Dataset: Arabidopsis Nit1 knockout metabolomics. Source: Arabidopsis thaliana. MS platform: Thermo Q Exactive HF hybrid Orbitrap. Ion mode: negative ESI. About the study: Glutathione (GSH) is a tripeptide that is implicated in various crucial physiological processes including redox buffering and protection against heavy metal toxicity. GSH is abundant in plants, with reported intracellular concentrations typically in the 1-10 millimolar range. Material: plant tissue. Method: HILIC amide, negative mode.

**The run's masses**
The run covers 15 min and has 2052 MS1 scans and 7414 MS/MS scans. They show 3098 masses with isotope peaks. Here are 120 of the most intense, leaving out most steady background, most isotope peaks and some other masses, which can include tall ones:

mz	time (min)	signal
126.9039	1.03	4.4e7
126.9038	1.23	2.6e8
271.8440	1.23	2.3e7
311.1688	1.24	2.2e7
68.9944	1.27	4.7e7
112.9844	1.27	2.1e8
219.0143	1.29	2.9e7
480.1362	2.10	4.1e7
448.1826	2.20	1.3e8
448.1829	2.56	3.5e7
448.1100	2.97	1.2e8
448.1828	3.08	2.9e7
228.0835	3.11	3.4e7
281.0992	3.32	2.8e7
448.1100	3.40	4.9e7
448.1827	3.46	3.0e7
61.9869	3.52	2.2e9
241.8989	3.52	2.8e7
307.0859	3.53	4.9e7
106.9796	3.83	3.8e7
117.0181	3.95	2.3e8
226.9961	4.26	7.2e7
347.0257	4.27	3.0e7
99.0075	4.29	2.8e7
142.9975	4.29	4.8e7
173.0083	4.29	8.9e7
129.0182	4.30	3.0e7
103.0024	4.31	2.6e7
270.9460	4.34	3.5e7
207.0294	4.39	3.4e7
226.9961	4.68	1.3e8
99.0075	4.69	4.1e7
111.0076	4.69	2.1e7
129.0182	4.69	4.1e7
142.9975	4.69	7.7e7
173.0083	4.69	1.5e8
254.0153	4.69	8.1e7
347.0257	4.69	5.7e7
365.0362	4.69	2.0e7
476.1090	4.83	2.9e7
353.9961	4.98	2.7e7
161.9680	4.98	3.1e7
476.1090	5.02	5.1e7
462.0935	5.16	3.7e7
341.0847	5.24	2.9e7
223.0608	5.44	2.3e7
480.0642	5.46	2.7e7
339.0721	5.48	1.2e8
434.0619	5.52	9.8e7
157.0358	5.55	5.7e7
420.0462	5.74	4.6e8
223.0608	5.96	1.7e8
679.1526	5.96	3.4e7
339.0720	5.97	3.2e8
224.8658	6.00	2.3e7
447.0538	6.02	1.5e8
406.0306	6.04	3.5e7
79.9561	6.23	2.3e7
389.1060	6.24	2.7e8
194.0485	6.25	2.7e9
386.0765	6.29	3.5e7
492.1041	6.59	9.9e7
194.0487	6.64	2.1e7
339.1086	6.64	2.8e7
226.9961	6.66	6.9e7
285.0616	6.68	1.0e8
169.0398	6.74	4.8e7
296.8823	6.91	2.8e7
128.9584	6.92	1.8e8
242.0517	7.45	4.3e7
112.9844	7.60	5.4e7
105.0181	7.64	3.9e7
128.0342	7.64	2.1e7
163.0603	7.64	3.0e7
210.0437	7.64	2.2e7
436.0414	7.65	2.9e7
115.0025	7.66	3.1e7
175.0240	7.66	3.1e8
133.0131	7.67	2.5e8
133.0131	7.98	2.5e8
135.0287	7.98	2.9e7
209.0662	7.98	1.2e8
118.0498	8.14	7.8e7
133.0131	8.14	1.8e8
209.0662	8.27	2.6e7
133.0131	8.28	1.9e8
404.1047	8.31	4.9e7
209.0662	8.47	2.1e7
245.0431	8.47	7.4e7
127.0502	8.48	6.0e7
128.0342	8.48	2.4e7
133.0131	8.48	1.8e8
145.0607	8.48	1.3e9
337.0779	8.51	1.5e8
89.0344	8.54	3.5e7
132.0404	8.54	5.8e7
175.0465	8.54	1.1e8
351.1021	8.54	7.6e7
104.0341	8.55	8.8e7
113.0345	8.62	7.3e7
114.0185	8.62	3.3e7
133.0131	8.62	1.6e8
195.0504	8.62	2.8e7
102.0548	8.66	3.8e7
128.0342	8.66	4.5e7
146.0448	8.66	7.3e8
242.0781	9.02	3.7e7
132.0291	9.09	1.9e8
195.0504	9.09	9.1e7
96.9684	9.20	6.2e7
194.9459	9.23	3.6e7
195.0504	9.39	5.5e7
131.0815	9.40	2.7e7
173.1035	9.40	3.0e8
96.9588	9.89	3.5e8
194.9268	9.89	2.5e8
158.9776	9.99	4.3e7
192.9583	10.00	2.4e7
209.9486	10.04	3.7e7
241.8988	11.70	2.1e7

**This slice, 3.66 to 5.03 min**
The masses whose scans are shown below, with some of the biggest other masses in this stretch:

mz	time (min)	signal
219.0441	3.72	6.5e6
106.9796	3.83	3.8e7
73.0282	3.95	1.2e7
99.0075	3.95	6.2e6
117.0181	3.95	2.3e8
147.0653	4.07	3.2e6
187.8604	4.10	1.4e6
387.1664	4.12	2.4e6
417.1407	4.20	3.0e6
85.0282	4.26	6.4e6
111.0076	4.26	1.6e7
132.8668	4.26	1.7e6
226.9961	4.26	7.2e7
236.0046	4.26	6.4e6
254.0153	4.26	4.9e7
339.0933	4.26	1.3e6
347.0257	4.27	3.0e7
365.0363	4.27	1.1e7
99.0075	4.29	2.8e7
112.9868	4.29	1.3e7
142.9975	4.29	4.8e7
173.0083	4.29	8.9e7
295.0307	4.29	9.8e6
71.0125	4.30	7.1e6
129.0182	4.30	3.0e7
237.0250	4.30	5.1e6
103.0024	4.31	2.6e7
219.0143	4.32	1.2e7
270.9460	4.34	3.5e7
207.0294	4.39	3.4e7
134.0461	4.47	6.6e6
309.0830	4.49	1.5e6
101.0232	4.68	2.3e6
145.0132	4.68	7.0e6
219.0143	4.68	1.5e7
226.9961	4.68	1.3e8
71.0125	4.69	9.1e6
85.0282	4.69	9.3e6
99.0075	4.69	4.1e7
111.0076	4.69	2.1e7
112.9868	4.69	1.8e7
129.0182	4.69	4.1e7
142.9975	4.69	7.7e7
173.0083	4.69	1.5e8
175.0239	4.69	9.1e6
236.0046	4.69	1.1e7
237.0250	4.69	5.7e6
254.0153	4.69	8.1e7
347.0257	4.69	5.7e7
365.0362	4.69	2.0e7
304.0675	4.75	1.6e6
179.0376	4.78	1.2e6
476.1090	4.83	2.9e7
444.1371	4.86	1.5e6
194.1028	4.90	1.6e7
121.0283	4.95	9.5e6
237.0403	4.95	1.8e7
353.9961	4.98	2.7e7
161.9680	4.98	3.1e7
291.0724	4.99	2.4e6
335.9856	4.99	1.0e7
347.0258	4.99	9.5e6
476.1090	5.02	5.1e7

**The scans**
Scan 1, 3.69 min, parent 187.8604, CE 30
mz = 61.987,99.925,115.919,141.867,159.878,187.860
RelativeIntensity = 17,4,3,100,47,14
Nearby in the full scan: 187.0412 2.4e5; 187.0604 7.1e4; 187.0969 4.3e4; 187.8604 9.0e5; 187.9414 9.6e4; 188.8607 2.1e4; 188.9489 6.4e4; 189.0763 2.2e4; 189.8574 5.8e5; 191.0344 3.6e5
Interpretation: Reads as inorganic or metal-containing ion. Estimated probability 0.80.

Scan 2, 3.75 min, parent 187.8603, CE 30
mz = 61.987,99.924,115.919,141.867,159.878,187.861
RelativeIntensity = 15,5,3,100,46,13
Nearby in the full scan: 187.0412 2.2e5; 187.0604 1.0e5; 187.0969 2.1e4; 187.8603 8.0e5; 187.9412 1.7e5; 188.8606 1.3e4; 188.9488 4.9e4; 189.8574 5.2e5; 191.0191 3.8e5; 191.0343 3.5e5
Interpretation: Reads as inorganic or metal-containing ion. Estimated probability 0.80.

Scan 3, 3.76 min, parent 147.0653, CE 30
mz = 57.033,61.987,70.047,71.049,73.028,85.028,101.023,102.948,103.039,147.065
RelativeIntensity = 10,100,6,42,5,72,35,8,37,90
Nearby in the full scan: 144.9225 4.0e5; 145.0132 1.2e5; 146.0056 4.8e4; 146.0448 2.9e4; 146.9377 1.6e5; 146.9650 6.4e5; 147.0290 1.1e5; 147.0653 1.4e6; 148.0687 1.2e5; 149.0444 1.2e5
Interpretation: Composition C6H11O4-; not identified further. Estimated probability 1.00.
Assigned peaks: 57.033 = C3H5O- (C3H6O3 lost) | 71.049 = C4H7O- (C2H4O3 lost) | 73.028 = C3H5O2- (C3H6O2 lost) | 85.028 = C4H5O2- (C2H6O2 lost) | 101.023 = C4H5O3- (C2H6O lost) | 103.039 = C4H7O3- (C2H4O lost) | 147.065 = C6H11O4- (precursor)

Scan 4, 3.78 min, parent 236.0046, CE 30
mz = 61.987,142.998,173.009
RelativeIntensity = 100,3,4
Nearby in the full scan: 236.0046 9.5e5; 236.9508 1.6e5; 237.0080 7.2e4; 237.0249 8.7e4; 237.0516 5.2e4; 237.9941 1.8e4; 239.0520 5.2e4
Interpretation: Ranked ion formulas (unconfirmed): C6H6NO9-, score 0.64; C7H10NO4S2-, score 0.36.

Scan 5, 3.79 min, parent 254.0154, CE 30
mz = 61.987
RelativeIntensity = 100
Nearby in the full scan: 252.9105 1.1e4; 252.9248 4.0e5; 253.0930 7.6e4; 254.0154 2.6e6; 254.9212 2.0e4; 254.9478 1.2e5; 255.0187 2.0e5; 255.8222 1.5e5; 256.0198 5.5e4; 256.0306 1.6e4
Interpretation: Ranked ion formulas (unconfirmed): C7H12NO5S2-, score 0.46.

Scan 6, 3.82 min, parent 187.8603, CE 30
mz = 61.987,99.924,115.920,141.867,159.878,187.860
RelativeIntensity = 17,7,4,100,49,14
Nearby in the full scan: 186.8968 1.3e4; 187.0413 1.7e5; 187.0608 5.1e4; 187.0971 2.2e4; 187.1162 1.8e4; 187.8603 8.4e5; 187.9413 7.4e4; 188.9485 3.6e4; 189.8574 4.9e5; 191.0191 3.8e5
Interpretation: Reads as inorganic or metal-containing ion. Estimated probability 0.80.

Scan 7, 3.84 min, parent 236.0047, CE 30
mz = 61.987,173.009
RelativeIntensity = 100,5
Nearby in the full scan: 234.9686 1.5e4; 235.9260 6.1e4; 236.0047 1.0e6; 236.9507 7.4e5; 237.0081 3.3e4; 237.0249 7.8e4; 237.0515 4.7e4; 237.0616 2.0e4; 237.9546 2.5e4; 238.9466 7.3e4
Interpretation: Low-mass fragments fit 173.009 C6H5O6-. Ranked ion formulas (unconfirmed): C6H6NO9-, score 0.65; C7H10NO4S2-, score 0.34.

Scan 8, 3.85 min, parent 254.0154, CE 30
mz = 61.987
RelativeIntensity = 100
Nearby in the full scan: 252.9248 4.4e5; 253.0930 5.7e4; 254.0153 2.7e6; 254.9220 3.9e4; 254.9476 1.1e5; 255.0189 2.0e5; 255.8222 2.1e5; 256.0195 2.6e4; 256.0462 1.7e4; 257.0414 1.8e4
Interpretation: Reads as inorganic or metal-containing ion. Estimated probability 0.65.

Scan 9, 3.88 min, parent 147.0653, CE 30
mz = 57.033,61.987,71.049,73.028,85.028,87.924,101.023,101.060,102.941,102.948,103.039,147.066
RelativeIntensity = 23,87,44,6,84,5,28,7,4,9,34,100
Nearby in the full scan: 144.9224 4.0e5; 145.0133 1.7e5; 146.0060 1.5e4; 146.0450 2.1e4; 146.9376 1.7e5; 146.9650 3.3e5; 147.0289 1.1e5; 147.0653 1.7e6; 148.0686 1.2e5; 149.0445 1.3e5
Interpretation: Composition C6H11O4-; not identified further. Estimated probability 1.00.
Assigned peaks: 57.033 = C3H5O- (C3H6O3 lost) | 71.049 = C4H7O- (C2H4O3 lost) | 73.028 = C3H5O2- (C3H6O2 lost) | 85.028 = C4H5O2- (C2H6O2 lost) | 101.023 = C4H5O3- (C2H6O lost) | 101.060 = C5H9O2- (CH2O2 lost) | 103.039 = C4H7O3- (C2H4O lost) | 147.066 = C6H11O4- (precursor)

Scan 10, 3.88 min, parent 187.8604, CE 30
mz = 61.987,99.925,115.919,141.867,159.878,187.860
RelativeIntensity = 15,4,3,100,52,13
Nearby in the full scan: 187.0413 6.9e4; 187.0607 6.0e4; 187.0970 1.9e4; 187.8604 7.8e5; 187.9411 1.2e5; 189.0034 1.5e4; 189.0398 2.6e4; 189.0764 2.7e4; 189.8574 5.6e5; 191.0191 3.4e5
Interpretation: Reads as inorganic or metal-containing ion. Estimated probability 0.80.

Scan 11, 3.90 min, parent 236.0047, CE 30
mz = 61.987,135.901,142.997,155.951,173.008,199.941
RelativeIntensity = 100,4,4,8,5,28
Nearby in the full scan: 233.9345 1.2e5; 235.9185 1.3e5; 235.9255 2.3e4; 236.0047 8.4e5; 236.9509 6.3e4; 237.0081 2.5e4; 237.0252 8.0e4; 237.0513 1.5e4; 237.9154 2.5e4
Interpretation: Ranked ion formulas (unconfirmed): C6H6NO9-, score 0.83; C7H10NO4S2-, score 0.10.

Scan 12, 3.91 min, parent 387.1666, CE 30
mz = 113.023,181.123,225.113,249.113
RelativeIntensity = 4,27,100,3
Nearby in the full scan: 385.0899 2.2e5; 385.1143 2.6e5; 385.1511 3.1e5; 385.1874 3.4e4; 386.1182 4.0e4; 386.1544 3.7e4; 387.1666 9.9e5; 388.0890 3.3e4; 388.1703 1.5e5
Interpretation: Ion C18H27O9-, likely [M-H]- of C18H28O9; structure open.

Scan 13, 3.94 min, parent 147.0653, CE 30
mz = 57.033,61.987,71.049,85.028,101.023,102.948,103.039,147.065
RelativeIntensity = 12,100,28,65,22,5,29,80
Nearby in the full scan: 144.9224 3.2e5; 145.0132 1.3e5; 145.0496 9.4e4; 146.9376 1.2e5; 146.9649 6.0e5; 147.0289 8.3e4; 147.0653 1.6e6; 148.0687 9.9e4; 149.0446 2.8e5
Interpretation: Composition C6H11O4-; not identified further. Estimated probability 1.00.
Assigned peaks: 57.033 = C3H5O- (C3H6O3 lost) | 71.049 = C4H7O- (C2H4O3 lost) | 85.028 = C4H5O2- (C2H6O2 lost) | 101.023 = C4H5O3- (C2H6O lost) | 103.039 = C4H7O3- (C2H4O lost) | 147.065 = C6H11O4- (precursor)

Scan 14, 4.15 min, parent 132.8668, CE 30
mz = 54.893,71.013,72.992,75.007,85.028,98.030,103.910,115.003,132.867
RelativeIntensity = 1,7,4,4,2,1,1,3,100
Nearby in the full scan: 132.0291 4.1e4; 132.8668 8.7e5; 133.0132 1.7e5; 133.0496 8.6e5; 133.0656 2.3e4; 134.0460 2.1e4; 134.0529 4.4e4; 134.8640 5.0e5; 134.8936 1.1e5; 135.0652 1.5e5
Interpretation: No annotation. The spectrum may be mixed.

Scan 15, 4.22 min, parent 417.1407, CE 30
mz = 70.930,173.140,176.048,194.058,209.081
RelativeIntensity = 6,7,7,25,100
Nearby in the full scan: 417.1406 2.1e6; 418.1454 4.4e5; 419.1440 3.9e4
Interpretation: Composition C18H25O11-; not identified further. Estimated probability 1.00.
Ranked candidates for C17H24O9 [M+HCOO]-: 0.07 Syringin, COc1cc(C=CCO)cc(OC)c1OC1OC(CO)C(O)C(O)C1O | 0.06 COc1cc(C=CCO)c(OC)c(OC2OC(CO)C(O)C(O)C2O)c1 | 0.87 not listed
Assigned peaks: 209.081 = C11H13O4-

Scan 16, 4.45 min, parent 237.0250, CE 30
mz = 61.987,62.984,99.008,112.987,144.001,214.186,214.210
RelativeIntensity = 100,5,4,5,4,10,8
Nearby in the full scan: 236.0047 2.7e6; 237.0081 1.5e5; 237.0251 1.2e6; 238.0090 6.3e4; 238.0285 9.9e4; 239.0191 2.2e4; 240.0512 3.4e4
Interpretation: Reads as inorganic or metal-containing ion. Estimated probability 0.80.

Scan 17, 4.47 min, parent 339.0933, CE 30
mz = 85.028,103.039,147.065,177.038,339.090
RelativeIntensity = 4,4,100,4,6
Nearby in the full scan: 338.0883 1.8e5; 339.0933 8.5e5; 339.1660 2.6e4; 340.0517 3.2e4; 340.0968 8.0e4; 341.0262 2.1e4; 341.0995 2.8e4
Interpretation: Ranked ion formulas (unconfirmed): C12H19O11-, score 0.89. Top candidate: [M-H]- of C12H20O11. Under C12H19O11-: assigned product ions: 177.038 C6H9O6-, 147.065 C6H11O4-, 103.039 C4H7O3-.

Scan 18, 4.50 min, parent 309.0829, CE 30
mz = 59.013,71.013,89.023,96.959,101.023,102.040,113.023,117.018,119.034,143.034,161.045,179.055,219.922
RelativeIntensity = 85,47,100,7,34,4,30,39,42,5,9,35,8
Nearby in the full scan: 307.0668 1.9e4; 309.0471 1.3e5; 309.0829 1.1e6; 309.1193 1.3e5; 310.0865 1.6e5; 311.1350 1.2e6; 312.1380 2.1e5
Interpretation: Ion C11H17O10-, likely [M-H]- of C11H18O10; structure open. Estimated probability 0.72.
Assigned peaks: 59.013 = C2H3O2- | 71.013 = C3H3O2- | 89.023 = C3H5O3- | 101.023 = C4H5O3- | 113.023 = C5H5O3- | 117.018 = C4H5O4- | 119.034 = C4H7O4- | 143.034 = C6H7O4- | 161.045 = C6H9O5- | 179.055 = C6H11O6-

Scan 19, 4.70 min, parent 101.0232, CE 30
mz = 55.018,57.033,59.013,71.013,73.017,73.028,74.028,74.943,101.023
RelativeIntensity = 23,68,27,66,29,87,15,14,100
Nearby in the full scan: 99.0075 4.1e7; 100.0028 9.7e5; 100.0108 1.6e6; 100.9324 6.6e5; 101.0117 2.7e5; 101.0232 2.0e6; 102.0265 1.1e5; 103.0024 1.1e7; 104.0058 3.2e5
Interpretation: Losses from the precursor: CO to 73.028, CH2O to 71.013, C2H2O to 59.013, CO2 to 57.033. Low-mass fragments fit 73.028 C3H5O2-, 71.013 C3H3O2-, 59.013 C2H3O2-, 57.033 C3H5O-, 55.018 C3H3O-.

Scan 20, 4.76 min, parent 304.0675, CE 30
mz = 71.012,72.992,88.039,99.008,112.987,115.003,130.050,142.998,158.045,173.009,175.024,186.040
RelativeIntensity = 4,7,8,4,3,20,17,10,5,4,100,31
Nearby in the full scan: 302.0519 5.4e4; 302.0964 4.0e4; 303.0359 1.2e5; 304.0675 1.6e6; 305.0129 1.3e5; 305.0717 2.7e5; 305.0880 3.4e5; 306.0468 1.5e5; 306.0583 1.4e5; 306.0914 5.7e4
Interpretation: Ion C11H14NO9-, likely [M-H]- of C11H15NO9; structure open. Estimated probability 0.77.
Assigned peaks: 71.012 = C3H3O2- | 72.992 = C2HO3- | 88.039 = C3H6NO2- | 99.008 = C4H3O3- | 115.003 = C4H3O4- | 130.050 = C5H8NO3- | 142.998 = C5H3O5- | 158.045 = C6H8NO4- | 175.024 = C6H7O6- | 186.040 = C7H8NO5-

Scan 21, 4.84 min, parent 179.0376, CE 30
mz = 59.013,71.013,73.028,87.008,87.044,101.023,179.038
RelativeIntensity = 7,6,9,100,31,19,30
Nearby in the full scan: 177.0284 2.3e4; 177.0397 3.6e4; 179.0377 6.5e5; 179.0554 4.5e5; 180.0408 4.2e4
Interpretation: Ion C6H11O4S-, likely [M-H]- of C6H12O4S; structure open. Estimated probability 0.86. Likely class: Organooxygen compounds.
Ranked candidates for C6H12O4S [M-H]-: 0.43 1,3,4-trihydroxy-5-methylsulfanylpentan-2-one, CSCC(O)C(O)C(=O)CO | 0.14 S5-methyl-5-thio-ribose, CSCC1OC(O)C(O)C1O | 0.06 6-methylthiane-2,3,4,5-tetrol, CC1SC(O)C(O)C(O)C1O | 0.04 5-methylsulfanylcyclopentane-1,2,3,4-tetrol, CSC1C(O)C(O)C(O)C1O | 0.04 2-(hydroxymethyl)-5-methylsulfanyloxolane-3,4-diol, CSC1OC(CO)C(O)C1O | 0.29 not listed
Assigned peaks: 59.013 = C2H3O2- | 71.013 = C3H3O2- | 73.028 = C3H5O2- | 87.008 = C3H3O3- (C3H8OS lost) | 87.044 = C4H7O2- (C2H4O2S lost) | 101.023 = C4H5O3- (C2H6OS lost) | 179.038 = C6H11O4S- (precursor)

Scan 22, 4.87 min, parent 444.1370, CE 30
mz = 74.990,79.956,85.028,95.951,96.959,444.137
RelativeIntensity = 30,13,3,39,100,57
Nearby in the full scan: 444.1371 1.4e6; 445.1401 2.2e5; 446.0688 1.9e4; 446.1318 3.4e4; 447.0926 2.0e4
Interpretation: Ranked ion formulas (unconfirmed): C18H27N3O6PS-, score 0.17.

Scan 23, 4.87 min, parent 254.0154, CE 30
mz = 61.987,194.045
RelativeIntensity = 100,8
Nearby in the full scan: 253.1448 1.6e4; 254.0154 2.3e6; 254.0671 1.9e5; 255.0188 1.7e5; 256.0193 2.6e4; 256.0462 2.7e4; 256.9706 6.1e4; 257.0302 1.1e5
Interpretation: Reads as inorganic or metal-containing ion. Estimated probability 0.65.

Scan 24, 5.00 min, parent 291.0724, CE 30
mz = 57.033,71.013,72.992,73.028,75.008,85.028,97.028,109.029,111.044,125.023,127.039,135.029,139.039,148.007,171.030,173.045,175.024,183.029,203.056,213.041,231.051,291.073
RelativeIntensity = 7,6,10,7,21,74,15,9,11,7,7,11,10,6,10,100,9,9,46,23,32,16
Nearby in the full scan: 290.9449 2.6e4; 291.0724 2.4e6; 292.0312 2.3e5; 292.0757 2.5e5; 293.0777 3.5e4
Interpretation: Low-mass fragments fit 139.039 C7H7O3-, 85.028 C4H5O2-, 75.008 C2H3O3-, 73.028 C3H5O2-, 72.992 C2HO3-, 71.013 C3H3O2-, 57.033 C3H5O-. Ranked ion formulas (unconfirmed): C12H11N4O5-, score 0.12.

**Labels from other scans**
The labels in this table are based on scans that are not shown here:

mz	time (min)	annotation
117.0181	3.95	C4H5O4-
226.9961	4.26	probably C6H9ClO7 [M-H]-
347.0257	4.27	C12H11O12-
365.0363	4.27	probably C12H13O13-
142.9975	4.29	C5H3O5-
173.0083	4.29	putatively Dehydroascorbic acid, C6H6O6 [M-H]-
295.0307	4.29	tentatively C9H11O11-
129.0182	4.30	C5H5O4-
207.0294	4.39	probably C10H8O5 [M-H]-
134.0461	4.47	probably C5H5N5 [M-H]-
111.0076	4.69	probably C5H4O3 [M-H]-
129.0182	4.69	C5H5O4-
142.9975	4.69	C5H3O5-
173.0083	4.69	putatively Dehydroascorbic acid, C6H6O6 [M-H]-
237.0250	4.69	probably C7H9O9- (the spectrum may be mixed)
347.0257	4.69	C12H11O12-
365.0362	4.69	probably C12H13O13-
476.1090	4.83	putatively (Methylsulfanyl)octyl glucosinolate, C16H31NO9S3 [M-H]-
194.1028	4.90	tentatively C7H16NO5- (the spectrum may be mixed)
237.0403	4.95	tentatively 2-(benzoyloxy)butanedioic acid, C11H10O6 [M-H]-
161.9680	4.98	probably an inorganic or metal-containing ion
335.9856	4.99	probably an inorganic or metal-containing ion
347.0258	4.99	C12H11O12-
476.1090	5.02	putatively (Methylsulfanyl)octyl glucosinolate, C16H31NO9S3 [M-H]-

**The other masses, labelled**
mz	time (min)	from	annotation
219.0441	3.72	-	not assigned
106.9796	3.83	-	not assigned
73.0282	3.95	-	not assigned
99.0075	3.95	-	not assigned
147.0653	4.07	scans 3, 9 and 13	C6H11O4-
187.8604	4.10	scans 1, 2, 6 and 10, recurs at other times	probably an inorganic or metal-containing ion (perhaps background, or a peak's tail)
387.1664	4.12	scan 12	probably C18H28O9 [M-H]-
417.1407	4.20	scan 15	C18H25O11-
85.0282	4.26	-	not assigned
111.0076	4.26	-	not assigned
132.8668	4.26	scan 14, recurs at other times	not assigned (perhaps background, or a peak's tail)
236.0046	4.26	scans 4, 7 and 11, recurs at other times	not assigned (perhaps background, or a peak's tail)
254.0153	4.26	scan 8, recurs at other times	probably an inorganic or metal-containing ion (perhaps background, or a peak's tail)
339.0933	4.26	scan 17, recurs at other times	not assigned (perhaps background, or a peak's tail)
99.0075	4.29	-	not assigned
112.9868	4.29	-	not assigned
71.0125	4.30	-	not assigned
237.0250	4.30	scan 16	probably an inorganic or metal-containing ion
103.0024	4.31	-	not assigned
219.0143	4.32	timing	probably [M+HCOO]- of the molecule that gives 173.0083 (putatively Dehydroascorbic acid)
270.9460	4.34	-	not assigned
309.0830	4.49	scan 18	probably C11H18O10 [M-H]-
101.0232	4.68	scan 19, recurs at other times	not assigned (perhaps background, or a peak's tail)
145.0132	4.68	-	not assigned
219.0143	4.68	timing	probably [M+HCOO]- of the molecule that gives 173.0083 (putatively Dehydroascorbic acid)
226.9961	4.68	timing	probably [M+Cl]- of the molecule that gives 237.0250 (C6H8O7)
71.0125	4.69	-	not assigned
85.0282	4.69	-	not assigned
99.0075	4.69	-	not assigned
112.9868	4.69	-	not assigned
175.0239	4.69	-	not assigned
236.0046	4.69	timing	probably [M+NO3]- of the molecule that gives 173.0083 (putatively Dehydroascorbic acid)
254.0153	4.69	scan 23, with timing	probably [M+NO3]- of the molecule that gives 237.0250 (C6H8O7)
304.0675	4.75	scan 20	probably C11H15NO9 [M-H]-
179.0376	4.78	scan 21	probably C6H12O4S [M-H]-
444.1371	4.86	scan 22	not assigned
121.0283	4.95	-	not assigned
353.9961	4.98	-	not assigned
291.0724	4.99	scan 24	not assigned

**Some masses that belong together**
- At 4.29 min, 2 masses probably come from one molecule, putatively Dehydroascorbic acid (C6H6O6): 173.0083 [M-H]- and 219.0143 [M+HCOO]-.
- At 4.69 min, 3 masses probably come from one molecule, putatively Dehydroascorbic acid (C6H6O6): 173.0083 [M-H]-, 219.0143 [M+HCOO]- and 236.0046 [M+NO3]-.
- At 4.69 min, 3 masses probably come from one molecule, C6H8O7: 237.0250 [M+HCOO]-, 226.9961 [M+Cl]- and 254.0153 [M+NO3]-.